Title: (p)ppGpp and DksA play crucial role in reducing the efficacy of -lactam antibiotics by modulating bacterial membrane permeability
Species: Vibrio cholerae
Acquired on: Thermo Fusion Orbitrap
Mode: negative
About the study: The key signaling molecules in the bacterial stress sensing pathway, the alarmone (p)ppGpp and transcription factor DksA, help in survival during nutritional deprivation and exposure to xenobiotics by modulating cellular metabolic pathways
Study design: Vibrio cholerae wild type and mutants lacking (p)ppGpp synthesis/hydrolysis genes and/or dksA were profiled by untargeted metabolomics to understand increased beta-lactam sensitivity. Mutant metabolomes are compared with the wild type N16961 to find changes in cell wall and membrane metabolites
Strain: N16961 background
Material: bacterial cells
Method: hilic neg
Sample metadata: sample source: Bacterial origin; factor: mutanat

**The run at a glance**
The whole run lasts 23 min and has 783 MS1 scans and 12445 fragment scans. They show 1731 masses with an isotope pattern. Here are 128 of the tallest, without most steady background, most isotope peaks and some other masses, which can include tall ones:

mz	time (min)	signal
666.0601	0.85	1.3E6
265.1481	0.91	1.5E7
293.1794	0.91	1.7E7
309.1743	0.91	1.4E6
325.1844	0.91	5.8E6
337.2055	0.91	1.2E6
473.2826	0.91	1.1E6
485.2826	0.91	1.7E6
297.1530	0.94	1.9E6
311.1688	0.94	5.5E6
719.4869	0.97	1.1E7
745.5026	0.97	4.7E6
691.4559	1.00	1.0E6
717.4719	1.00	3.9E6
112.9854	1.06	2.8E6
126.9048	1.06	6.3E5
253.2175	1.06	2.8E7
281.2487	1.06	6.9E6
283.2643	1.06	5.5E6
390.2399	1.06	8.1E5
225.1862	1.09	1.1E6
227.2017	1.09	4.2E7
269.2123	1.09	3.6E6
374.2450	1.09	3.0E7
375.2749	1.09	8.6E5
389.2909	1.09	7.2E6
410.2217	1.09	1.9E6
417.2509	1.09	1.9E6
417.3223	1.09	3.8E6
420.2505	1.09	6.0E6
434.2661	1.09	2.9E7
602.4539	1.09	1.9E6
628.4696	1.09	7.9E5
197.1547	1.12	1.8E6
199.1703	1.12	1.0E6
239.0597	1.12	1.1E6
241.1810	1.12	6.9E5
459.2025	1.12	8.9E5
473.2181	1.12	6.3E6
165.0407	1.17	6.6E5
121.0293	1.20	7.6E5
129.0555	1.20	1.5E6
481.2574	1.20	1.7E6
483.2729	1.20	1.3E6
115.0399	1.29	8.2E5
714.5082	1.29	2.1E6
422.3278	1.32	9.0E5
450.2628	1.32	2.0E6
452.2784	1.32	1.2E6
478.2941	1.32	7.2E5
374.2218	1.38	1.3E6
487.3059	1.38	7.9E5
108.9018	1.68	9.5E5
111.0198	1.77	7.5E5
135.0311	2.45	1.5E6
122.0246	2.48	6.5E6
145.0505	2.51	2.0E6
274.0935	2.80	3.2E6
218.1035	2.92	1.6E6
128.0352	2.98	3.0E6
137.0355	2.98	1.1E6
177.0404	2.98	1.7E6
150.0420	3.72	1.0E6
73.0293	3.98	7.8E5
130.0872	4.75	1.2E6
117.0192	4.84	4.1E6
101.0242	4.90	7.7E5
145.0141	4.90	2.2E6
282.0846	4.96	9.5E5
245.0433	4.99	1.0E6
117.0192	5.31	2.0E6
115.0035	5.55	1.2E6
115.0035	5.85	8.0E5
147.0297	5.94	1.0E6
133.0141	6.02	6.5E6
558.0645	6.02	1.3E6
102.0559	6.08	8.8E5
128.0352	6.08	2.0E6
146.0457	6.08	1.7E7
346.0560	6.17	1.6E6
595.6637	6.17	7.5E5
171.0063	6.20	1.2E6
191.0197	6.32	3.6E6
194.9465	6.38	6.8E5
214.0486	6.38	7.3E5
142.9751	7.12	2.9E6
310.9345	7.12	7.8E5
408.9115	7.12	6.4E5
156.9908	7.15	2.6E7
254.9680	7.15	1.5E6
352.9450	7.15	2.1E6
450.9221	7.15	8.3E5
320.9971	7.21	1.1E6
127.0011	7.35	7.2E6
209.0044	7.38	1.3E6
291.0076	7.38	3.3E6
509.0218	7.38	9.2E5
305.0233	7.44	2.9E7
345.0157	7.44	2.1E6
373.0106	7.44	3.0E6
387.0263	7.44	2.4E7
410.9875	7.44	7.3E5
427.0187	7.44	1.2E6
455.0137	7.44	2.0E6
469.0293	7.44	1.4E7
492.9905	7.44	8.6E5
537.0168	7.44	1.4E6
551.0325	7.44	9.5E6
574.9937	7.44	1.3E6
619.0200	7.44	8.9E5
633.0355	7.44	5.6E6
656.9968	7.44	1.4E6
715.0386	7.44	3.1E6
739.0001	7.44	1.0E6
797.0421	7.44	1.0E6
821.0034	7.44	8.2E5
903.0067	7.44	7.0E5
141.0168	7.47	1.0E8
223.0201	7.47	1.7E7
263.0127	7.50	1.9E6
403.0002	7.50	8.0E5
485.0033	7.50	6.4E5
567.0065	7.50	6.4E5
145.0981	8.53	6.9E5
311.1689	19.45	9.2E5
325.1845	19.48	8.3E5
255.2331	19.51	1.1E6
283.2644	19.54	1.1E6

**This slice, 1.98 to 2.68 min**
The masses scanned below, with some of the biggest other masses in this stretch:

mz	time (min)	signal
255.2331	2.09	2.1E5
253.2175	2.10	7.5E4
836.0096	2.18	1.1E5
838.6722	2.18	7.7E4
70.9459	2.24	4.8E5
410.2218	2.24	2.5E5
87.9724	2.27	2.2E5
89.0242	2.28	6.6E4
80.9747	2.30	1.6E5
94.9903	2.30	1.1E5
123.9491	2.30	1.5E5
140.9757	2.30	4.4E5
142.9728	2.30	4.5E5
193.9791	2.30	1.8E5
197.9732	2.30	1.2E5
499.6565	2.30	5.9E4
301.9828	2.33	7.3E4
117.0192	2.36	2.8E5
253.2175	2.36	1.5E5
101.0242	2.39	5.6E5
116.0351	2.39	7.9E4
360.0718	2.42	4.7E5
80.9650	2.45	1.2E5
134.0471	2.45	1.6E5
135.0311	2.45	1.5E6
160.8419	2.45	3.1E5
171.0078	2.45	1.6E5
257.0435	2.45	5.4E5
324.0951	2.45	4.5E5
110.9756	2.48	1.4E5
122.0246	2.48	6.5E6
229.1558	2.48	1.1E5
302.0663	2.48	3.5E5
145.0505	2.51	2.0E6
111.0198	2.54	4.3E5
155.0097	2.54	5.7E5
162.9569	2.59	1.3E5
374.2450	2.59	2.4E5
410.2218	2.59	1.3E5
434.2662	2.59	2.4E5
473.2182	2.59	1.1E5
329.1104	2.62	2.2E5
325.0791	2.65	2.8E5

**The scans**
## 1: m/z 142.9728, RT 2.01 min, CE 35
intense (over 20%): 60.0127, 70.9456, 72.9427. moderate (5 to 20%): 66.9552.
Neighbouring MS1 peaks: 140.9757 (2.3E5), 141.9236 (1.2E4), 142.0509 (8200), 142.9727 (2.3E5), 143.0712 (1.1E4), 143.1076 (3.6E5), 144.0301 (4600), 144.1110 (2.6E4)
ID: Likely inorganic or metal-containing ion. The spectrum may be mixed.

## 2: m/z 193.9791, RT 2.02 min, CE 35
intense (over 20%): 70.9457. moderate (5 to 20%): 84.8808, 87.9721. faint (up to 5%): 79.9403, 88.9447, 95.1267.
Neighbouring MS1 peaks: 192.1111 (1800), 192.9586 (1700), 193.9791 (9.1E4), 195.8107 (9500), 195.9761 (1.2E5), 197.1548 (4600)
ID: Likely inorganic or metal-containing ion.

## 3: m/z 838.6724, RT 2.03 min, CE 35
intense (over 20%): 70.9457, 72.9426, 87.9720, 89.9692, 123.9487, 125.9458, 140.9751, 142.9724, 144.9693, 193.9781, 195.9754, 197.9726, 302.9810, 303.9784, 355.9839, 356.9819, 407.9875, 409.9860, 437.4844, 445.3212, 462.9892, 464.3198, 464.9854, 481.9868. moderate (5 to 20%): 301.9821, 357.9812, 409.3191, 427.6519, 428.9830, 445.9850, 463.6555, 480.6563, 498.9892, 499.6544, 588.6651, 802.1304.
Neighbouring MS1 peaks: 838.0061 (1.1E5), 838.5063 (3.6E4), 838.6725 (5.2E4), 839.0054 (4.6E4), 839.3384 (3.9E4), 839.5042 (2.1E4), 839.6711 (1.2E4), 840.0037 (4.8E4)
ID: Likely multiply charged ion. Another ion of the same compound would help confirm this. The spectrum may be mixed.

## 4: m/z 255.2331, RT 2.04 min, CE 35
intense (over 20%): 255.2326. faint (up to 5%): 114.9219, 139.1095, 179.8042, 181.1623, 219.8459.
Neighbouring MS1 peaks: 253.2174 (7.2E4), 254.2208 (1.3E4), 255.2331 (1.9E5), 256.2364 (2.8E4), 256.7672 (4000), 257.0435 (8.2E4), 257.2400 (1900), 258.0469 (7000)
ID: The ion is C16H31O2-. This scan alone may not settle the call.

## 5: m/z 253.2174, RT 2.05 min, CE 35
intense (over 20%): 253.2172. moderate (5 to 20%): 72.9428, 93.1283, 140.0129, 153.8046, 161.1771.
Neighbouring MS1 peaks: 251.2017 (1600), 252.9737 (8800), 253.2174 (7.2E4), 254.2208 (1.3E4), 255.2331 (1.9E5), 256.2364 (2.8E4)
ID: Ion formula probably C16H29O2-. This scan alone may not settle the call.

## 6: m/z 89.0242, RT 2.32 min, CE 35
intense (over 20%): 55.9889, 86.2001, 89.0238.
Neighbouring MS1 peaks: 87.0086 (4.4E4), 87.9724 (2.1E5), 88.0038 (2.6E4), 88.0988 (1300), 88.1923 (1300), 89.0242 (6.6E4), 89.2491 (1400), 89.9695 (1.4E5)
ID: Ion formula probably C3H5O3-. This scan alone may not settle the call.

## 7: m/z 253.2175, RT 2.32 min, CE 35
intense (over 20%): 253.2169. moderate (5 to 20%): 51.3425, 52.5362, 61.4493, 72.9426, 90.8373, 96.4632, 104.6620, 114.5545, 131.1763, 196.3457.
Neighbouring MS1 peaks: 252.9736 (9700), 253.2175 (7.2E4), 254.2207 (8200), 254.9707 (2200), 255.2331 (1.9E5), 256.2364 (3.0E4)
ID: Ion formula probably C16H29O2-. This scan alone may not settle the call.

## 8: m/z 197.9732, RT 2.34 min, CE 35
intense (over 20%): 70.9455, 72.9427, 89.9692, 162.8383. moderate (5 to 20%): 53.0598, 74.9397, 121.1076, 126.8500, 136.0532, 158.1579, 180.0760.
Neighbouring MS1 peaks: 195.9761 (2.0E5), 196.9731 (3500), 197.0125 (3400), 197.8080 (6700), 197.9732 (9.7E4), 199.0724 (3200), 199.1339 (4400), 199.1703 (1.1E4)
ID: Likely inorganic or metal-containing ion.

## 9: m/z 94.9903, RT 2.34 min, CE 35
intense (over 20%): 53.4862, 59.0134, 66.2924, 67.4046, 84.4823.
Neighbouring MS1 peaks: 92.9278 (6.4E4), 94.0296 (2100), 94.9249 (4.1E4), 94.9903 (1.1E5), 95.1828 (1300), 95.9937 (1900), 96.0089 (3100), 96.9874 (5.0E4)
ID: Ion formula probably CH4O3P-. This scan alone may not settle the call. Much of the strong signal is not assigned to this ion.

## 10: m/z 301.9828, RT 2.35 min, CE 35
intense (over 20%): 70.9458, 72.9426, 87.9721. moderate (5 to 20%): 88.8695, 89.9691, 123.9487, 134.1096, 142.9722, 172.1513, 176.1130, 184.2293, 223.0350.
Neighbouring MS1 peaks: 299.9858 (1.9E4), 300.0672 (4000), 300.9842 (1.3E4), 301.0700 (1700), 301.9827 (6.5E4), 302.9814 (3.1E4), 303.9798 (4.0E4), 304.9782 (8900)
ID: Likely inorganic or metal-containing ion.

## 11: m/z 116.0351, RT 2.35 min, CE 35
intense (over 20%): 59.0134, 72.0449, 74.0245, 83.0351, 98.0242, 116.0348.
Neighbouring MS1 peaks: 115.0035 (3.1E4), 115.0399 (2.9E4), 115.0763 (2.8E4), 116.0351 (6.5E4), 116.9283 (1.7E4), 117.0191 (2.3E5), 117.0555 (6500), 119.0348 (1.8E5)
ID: C4H6NO3-; most likely C4H7NO3 as [M-H]-. No structure assigned.
Peak assignments:
59.0134 C2H3O2- (loss of C2H3NO)
72.0449 C3H6NO- (loss of CO2)
74.0245 C2H4NO2- (loss of C2H2O)
98.0242 C4H4NO2- (loss of H2O)
116.0348 C4H6NO3- (precursor)

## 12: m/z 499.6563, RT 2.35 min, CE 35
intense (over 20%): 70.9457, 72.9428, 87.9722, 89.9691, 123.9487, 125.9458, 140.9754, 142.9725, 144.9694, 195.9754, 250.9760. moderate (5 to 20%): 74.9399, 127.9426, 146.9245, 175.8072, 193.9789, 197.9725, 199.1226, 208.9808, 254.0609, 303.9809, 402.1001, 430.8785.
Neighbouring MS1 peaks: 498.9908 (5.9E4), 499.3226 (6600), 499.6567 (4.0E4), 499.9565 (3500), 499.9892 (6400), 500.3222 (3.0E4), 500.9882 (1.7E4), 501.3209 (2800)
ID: Likely inorganic or metal-containing ion. The spectrum may be mixed.

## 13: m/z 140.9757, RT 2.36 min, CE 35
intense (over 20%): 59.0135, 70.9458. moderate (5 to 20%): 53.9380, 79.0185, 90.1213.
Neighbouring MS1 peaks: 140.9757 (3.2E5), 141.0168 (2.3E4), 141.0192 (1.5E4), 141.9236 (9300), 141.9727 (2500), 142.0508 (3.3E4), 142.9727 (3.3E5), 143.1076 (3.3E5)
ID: No annotation.

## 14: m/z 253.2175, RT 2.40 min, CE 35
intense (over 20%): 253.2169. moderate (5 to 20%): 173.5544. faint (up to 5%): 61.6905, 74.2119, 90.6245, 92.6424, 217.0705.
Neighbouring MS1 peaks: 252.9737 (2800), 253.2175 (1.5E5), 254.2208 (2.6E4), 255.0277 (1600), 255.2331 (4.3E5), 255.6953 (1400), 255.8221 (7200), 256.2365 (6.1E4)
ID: Ion formula probably C16H29O2-. This scan alone may not settle the call.

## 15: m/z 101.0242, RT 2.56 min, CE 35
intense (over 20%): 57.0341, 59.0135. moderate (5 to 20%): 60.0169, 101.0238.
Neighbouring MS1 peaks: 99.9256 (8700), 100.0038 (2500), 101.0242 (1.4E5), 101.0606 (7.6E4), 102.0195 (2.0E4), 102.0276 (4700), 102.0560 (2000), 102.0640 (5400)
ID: The ion is C4H5O3-.
Peak assignments:
57.0341 C3H5O- (loss of CO2)
59.0135 C2H3O2- (loss of C2H2O)
101.0238 C4H5O3- (precursor)

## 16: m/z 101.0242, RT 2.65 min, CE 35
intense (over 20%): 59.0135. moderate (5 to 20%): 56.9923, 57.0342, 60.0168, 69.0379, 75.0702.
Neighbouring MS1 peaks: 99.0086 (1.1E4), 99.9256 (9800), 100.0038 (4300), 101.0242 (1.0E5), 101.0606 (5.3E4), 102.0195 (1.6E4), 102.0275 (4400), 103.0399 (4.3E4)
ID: The ion is C4H5O3-.
Peak assignments:
57.0342 C3H5O- (loss of CO2)
59.0135 C2H3O2- (loss of C2H2O)

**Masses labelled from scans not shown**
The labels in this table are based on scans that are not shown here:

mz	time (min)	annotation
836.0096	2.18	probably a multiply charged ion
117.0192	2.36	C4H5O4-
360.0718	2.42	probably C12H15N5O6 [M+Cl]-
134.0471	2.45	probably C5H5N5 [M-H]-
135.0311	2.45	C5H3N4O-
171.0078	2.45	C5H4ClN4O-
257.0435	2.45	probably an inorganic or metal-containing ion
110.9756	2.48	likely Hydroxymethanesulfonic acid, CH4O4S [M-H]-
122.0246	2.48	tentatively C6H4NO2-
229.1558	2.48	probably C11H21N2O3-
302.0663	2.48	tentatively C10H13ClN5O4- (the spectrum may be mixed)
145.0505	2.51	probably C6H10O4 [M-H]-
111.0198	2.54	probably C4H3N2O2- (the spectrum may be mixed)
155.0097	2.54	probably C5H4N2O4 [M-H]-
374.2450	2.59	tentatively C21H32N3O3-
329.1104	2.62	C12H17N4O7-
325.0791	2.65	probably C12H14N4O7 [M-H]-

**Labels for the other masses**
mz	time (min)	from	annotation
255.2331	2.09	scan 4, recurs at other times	probably C16H31O2- (perhaps background, or a peak's tail)
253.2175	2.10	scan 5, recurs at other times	tentatively C16H29O2- (perhaps background, or a peak's tail)
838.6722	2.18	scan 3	probably a multiply charged ion
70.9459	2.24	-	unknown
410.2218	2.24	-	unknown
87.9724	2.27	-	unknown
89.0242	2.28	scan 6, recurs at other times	tentatively C3H5O3- (perhaps background, or a peak's tail)
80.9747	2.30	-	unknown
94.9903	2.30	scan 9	tentatively CH4O3P- (the spectrum may be mixed)
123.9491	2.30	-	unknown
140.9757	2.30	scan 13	unknown
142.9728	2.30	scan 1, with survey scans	probably an isotope peak of 140.9757
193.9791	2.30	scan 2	probably an inorganic or metal-containing ion
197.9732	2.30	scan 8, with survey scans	probably an isotope peak of 195.9761
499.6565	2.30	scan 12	probably an inorganic or metal-containing ion
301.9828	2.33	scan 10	probably an inorganic or metal-containing ion
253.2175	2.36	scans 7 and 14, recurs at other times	tentatively C16H29O2- (perhaps background, or a peak's tail)
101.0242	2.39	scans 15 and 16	C4H5O3-
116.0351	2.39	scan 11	probably C4H7NO3 [M-H]-
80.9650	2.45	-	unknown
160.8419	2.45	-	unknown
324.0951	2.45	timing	probably [M-H]- of the molecule that gives 360.0718 (C12H15N5O6)
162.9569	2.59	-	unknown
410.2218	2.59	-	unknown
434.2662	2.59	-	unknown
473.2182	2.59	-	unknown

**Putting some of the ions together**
- At 2.42 min, 2 masses probably come from one molecule, C12H15N5O6: 360.0718 [M+Cl]- and 324.0951 [M-H]-.